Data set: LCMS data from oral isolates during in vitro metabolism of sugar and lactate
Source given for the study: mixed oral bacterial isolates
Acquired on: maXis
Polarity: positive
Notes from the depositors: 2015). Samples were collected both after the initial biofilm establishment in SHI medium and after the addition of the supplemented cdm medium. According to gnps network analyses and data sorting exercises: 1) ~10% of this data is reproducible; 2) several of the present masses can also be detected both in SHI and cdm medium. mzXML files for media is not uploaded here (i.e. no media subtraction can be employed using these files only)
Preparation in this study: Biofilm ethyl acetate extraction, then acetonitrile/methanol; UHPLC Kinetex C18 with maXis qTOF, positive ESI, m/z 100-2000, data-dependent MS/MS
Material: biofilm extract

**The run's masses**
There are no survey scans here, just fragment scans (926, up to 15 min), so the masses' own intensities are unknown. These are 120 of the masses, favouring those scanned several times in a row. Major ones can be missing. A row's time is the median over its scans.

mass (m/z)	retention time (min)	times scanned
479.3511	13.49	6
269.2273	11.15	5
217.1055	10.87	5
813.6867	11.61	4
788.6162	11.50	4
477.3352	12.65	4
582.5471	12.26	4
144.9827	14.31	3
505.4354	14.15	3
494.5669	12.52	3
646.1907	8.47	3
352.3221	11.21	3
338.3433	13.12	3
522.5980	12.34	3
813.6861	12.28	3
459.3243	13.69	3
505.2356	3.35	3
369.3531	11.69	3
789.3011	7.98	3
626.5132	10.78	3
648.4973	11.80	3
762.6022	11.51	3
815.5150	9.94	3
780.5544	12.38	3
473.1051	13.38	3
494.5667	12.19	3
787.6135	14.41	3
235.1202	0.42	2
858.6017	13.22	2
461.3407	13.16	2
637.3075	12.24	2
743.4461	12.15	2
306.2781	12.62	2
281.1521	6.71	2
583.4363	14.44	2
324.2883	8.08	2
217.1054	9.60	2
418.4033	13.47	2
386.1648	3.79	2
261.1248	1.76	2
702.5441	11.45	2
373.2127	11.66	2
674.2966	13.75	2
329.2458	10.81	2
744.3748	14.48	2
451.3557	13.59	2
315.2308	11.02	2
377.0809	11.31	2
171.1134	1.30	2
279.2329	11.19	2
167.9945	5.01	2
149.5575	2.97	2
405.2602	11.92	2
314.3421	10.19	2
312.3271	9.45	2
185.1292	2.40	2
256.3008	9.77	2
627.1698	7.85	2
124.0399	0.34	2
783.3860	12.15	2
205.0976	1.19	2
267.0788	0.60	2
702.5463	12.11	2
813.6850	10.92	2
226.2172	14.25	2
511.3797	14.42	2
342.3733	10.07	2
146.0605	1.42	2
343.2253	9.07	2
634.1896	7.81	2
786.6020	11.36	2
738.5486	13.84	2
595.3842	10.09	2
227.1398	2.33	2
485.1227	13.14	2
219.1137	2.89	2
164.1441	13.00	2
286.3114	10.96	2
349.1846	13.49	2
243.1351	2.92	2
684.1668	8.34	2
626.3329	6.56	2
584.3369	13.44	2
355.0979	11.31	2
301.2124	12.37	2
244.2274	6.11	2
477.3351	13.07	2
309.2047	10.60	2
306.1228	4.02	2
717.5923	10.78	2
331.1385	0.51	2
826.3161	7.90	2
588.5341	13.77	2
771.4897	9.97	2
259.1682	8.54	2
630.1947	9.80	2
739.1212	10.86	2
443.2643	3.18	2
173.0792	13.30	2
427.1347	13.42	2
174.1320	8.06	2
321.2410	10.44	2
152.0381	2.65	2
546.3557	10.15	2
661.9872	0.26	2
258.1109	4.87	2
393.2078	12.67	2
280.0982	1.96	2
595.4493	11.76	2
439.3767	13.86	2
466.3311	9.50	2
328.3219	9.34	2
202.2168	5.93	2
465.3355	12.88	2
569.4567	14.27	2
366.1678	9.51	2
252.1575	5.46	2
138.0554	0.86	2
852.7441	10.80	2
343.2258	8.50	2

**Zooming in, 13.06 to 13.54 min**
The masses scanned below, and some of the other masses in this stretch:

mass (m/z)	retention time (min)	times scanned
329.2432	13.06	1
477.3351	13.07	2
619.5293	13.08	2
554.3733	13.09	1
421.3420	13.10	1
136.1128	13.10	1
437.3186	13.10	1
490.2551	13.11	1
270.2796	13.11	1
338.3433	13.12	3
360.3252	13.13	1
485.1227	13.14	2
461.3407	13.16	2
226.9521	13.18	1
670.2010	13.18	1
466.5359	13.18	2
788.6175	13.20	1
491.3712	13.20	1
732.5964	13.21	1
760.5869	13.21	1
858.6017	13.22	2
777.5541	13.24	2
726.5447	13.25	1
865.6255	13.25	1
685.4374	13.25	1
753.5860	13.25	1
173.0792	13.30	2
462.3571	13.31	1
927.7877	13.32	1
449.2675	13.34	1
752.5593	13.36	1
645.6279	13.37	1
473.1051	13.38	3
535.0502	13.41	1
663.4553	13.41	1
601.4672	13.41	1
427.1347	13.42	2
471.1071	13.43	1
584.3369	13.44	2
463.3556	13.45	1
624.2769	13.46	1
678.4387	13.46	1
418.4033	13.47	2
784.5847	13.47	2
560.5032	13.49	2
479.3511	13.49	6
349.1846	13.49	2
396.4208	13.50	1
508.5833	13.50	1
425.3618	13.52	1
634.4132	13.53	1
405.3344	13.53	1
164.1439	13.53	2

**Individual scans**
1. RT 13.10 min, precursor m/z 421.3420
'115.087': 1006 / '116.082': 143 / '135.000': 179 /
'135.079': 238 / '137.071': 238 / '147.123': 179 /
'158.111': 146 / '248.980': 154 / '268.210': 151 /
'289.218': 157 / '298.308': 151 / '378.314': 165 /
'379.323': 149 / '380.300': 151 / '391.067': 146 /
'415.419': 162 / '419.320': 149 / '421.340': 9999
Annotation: By mass alone: 147.123 C5H15N4O+, 115.087 C5H11N2O+. Candidate ion formulas, none certain: C25H45N2O3+ 0.15. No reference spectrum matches.

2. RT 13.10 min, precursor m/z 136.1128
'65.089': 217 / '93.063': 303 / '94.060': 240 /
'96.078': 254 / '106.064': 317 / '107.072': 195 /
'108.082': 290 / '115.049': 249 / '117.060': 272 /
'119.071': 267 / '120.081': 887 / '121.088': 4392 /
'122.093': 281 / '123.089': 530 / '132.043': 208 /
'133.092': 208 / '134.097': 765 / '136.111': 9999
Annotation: The ion is C9H14N+.
Fragment ions:
  m/z 106.064 C7H8N+ loss of C2H6
  m/z 108.082 C7H10N+ loss of C2H4
  m/z 120.081 C8H10N+ loss of CH4
  m/z 136.111 C9H14N+ precursor

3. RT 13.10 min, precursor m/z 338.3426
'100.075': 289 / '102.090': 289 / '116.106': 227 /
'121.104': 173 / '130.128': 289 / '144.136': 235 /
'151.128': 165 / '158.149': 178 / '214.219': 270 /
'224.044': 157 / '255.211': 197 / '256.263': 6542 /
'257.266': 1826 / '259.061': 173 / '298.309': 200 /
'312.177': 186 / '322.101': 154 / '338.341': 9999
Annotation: Tentatively N-cyclohexylhexadecanamide, CCCCCCCCCCCCCCCC(=O)NC1CCCCC1 or a related isomer (C22H43NO, [M+H]+). This scan alone may not settle the call.
Fragment ions:
  m/z 100.075 C5H10NO+
  m/z 102.090 C5H12NO+
  m/z 214.219 C13H28NO+
  m/z 256.263 C16H34NO+ loss of C6H10
  m/z 338.341 C22H44NO+ precursor

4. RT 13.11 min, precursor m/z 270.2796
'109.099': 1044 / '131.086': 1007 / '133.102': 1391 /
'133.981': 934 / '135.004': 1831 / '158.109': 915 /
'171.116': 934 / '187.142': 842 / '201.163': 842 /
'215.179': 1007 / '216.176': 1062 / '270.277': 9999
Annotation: Best ion formula, uncertain: C17H36NO+. This scan alone may not settle the call.

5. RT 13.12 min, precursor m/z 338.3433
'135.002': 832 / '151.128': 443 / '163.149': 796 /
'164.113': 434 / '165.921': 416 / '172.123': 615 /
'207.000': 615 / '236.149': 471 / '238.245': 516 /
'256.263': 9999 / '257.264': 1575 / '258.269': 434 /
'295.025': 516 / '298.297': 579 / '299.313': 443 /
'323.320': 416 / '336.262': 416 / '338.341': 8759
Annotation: Ion C22H44NO+, likely [M+H]+ of C22H43NO; structure open.
Fragment ions:
  m/z 163.149 C12H19+
  m/z 256.263 C16H34NO+ loss of C6H10
  m/z 338.341 C22H44NO+ precursor

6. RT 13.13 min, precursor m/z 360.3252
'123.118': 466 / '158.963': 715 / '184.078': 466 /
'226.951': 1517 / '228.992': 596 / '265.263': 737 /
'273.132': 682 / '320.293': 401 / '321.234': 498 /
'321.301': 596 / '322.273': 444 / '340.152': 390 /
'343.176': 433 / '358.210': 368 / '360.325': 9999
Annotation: Appears at about the same time as scan 3, and the two masses fit one molecule, C22H43NO, as [M+H]+ there and [M+Na]+ here. So this ion is probably C22H43NNaO+.

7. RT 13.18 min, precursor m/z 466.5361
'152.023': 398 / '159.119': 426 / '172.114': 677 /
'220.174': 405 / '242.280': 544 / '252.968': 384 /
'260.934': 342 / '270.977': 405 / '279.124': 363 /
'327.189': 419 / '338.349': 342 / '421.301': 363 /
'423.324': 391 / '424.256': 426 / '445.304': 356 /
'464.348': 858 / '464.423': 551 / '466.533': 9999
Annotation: Best ion formula, uncertain: C32H68N+. This scan alone may not settle the call.

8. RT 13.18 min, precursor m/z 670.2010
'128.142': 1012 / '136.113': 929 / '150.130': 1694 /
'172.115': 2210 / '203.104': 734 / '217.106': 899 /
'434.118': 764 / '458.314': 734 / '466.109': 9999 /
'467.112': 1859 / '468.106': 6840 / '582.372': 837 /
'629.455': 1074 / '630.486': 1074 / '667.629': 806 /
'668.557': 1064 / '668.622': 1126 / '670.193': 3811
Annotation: By mass alone: 136.113 C9H14N+, 128.142 C8H18N+. No confident formula. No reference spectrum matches.

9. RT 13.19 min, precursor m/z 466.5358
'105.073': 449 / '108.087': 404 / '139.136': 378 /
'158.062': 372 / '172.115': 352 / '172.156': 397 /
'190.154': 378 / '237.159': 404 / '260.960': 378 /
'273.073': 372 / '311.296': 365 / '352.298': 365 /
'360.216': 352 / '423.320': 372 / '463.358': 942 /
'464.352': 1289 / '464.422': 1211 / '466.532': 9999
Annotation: Best ion formula, uncertain: C32H68N+.

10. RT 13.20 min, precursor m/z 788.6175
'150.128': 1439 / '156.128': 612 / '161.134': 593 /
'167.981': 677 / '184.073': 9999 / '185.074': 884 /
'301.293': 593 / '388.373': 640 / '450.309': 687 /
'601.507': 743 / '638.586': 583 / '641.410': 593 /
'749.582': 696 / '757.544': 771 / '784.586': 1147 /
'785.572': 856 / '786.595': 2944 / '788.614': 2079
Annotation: Ion C44H87NO8P+, likely [M+H]+ of C44H86NO8P; structure open. Likely class: Glycerophospholipids.
Fragment ions:
  m/z 150.128 C10H16N+
  m/z 161.134 C12H17+
  m/z 184.073 C5H15NO4P+
  m/z 638.586 C43H76NO2+
  m/z 788.614 C44H87NO8P+ precursor

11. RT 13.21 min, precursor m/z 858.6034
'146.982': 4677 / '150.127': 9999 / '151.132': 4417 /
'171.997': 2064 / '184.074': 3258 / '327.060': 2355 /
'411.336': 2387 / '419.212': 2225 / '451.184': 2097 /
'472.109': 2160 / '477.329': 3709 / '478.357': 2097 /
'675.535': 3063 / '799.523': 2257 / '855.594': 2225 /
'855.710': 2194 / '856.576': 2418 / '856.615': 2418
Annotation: Neutral losses: C3H9N to 799.523. No confident formula. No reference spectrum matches.

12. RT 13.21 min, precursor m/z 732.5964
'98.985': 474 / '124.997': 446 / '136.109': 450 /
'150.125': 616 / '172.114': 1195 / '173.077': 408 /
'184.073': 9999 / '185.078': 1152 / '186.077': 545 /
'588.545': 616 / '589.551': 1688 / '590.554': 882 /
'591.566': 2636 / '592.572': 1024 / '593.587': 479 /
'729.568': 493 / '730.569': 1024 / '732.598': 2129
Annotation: [M+H]+ of PC O-33:1, C41H82NO7P (rule-based lipid annotation). Only the total of carbons and double bonds is known.
Fragment ions:
  m/z 98.985 H4O4P+
  m/z 184.073 C5H15NO4P+
  m/z 588.545 C35H75NO3P+
  m/z 591.566 C39H75O3+
  m/z 593.587 C39H77O3+

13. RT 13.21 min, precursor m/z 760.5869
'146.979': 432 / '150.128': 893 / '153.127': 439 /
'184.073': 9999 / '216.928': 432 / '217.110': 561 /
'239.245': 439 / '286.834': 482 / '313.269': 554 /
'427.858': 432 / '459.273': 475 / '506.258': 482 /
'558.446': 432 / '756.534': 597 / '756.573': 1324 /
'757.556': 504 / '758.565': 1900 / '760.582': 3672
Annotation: Likely the lipid PC 34:1 (C42H82NO8P, [M+H]+).
Fragment ions:
  m/z 150.128 C10H16N+
  m/z 153.127 C10H17O+
  m/z 184.073 C5H15NO4P+
  m/z 760.582 C42H83NO8P+ precursor

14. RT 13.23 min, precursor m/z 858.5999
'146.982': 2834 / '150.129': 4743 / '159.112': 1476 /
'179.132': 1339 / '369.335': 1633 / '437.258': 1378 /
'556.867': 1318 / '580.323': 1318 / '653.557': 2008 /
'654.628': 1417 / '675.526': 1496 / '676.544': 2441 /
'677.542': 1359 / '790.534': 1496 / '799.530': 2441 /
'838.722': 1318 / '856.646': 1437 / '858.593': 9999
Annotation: Neutral losses: C5H8 to 790.534. By mass alone: 150.129 C10H16N+. No confident formula. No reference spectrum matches.

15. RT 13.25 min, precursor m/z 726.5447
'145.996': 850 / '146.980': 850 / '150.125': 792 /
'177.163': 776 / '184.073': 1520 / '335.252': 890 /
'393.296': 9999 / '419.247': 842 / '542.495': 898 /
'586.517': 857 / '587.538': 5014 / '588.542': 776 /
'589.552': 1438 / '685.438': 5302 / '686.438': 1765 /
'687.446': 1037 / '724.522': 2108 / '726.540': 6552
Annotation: A weak lead: PE O-34:1, C39H78NO7P, [M+Na]+. This ion alone may not settle the call.
Fragment ions:
  m/z 145.996 C2H6NNaO3P+
  m/z 150.125 C8H17NNa+
  m/z 419.247 C19H41NaO6P+
  m/z 587.538 C37H72NaO3+
  m/z 589.552 C37H74NaO3+
  m/z 726.540 C39H78NNaO7P+ precursor

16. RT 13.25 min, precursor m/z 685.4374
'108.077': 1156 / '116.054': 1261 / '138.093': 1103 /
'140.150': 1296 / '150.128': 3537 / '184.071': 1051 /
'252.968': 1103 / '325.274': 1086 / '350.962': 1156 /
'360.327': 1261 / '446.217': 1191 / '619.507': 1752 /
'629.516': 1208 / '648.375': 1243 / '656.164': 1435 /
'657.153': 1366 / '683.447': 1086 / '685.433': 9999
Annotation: Best ion formula, uncertain: C42H63NaO4P+. This ion alone may not settle the call. Much of the strong signal is not assigned to this ion.

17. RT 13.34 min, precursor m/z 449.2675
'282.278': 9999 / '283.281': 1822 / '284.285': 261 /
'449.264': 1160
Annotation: Ion C25H41N2OS2+, likely [M+H]+ of C25H40N2OS2; structure open.
Chance of each structure for C25H40N2OS2 [M+H]+:
  CCCCCCCCCCCCCCCC(=O)NCCSc1nc2ccccc2s1 (in silico) (0.21)
  none of these (0.79)
Fragment ions:
  m/z 282.278 C18H36NO+
  m/z 449.264 C25H41N2OS2+ precursor

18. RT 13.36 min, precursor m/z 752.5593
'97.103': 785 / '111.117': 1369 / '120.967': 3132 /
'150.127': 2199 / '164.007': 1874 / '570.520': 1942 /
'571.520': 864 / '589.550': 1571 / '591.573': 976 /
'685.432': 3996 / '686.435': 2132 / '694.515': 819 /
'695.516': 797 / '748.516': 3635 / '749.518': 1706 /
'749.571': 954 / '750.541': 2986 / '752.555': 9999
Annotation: Best ion formula, uncertain: C41H80NNaO7P+. Likely class: Glycerophospholipids. This ion alone may not settle the call.
Fragment ions:
  m/z 111.117 C8H15+
  m/z 120.967 C2H2O4P+
  m/z 150.127 C10H16N+
  m/z 164.007 C2H8NNaO4P+
  m/z 752.555 C41H80NNaO7P+ precursor

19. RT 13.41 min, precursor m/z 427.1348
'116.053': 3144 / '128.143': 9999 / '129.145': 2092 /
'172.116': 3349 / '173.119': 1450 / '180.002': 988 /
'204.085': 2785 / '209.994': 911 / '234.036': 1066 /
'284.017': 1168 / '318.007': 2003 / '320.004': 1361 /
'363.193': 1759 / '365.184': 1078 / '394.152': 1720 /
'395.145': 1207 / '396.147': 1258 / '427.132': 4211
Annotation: By mass alone: 128.143 C8H18N+. No confident formula. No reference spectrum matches.

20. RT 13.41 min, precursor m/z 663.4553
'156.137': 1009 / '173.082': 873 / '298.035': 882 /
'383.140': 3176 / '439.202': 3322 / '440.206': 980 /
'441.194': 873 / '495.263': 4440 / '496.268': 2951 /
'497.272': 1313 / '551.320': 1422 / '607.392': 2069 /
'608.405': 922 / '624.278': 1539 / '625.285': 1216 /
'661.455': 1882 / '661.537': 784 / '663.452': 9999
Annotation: Ion C42H64O4P+, likely [M+H]+ of C42H63O4P; structure open.

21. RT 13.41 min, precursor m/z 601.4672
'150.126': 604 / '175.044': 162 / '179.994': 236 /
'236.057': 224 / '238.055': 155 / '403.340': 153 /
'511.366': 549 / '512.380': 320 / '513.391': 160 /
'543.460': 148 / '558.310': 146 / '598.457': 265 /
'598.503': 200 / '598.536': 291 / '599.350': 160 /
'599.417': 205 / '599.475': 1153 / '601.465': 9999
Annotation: No confident formula. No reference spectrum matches.

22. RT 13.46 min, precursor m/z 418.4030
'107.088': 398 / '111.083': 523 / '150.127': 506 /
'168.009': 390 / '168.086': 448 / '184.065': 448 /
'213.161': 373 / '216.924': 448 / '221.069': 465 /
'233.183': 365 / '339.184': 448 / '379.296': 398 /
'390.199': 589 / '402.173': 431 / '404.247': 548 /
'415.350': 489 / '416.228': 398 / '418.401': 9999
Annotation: Best ion formula, uncertain: C26H53NNaO+. This ion alone may not settle the call.

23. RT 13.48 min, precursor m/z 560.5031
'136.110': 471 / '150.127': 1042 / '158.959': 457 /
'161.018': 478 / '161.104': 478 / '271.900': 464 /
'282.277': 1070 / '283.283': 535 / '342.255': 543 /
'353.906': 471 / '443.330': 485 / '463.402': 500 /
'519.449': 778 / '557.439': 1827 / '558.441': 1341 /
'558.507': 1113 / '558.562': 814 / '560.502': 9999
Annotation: The ion is C34H67NNaO3+. This ion alone may not settle the call.

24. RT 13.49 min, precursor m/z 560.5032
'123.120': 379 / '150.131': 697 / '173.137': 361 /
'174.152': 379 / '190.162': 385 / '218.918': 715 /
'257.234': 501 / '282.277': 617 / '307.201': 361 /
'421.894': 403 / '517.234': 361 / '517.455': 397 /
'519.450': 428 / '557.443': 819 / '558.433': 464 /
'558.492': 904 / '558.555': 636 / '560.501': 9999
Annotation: The ion is C34H67NNaO3+. This ion alone may not settle the call.

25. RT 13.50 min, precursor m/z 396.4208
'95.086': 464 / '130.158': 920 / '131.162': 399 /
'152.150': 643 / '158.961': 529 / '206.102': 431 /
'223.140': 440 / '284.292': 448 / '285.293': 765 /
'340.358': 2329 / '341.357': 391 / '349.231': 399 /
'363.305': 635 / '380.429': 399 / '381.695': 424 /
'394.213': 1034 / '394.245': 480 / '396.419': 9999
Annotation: Best ion formula, uncertain: C26H54NO+.

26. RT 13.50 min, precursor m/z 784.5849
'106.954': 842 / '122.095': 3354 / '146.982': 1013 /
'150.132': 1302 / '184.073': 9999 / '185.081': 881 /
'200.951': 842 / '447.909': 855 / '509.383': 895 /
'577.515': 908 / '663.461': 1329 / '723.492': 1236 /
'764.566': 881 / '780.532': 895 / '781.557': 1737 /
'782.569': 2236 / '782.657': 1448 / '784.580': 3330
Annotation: Likely the lipid PC 36:3 (C44H82NO8P, [M+H]+).
Fragment ions:
  m/z 106.954 CO4P+
  m/z 122.095 C8H12N+
  m/z 146.982 C4H4O4P+
  m/z 185.081 C9H13O4+
  m/z 784.580 C44H83NO8P+ precursor

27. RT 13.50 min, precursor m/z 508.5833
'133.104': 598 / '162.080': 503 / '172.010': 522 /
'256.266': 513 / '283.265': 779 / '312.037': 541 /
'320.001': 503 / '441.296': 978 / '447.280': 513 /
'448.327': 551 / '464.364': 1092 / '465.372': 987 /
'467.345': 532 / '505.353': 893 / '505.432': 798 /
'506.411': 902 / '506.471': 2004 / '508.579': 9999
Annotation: No confident formula. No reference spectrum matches.

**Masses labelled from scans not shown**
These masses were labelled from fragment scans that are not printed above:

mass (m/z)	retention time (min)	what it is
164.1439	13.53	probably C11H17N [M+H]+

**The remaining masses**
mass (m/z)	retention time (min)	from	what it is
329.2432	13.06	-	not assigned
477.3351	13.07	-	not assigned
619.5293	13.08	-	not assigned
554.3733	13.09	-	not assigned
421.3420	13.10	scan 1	not assigned
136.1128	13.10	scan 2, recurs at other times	C9H14N+ (perhaps background, or a peak's tail)
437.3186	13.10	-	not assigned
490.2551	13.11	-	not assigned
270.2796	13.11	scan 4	tentatively C17H36NO+
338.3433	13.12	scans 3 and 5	tentatively N-cyclohexylhexadecanamide or an isomer, C22H43NO [M+H]+, usually a lab contaminant
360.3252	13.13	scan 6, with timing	probably [M+Na]+ of the molecule that gives 338.3433 (tentatively N-cyclohexylhexadecanamide or an isomer), usually a lab contaminant
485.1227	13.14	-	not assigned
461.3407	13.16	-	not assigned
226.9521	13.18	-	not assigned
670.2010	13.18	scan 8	not assigned
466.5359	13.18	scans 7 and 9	tentatively C32H68N+
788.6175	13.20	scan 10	probably C44H86NO8P [M+H]+
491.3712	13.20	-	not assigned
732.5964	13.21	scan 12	PC O-33:1, C41H82NO7P [M+H]+
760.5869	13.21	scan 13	likely PC 34:1, C42H82NO8P [M+H]+
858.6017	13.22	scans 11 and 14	not assigned
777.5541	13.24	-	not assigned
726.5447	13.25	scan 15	tentatively PE O-34:1, C39H78NO7P [M+Na]+
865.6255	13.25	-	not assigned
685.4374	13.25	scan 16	tentatively C42H63NaO4P+ (the spectrum may be mixed)
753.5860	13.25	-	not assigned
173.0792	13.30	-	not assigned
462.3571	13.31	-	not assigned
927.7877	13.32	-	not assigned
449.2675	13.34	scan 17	probably C25H40N2OS2 [M+H]+
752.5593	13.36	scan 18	tentatively C41H80NNaO7P+
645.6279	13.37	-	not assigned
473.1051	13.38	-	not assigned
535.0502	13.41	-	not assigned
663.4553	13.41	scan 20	probably C42H63O4P [M+H]+
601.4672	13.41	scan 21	not assigned
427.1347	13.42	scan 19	not assigned
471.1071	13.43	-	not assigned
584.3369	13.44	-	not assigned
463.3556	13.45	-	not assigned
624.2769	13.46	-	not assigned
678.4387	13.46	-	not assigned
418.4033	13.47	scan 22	tentatively C26H53NNaO+
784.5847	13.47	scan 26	likely PC 36:3, C44H82NO8P [M+H]+
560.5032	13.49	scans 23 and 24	probably C34H67NNaO3+
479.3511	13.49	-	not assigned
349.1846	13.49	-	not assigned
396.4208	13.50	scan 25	tentatively C26H54NO+
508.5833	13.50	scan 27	not assigned
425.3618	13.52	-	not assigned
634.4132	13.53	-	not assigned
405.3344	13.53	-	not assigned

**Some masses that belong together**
- At 13.12 min, 2 masses probably come from one molecule, tentatively N-cyclohexylhexadecanamide or an isomer (C22H43NO), usually a lab contaminant: 338.3433 [M+H]+ and 360.3252 [M+Na]+.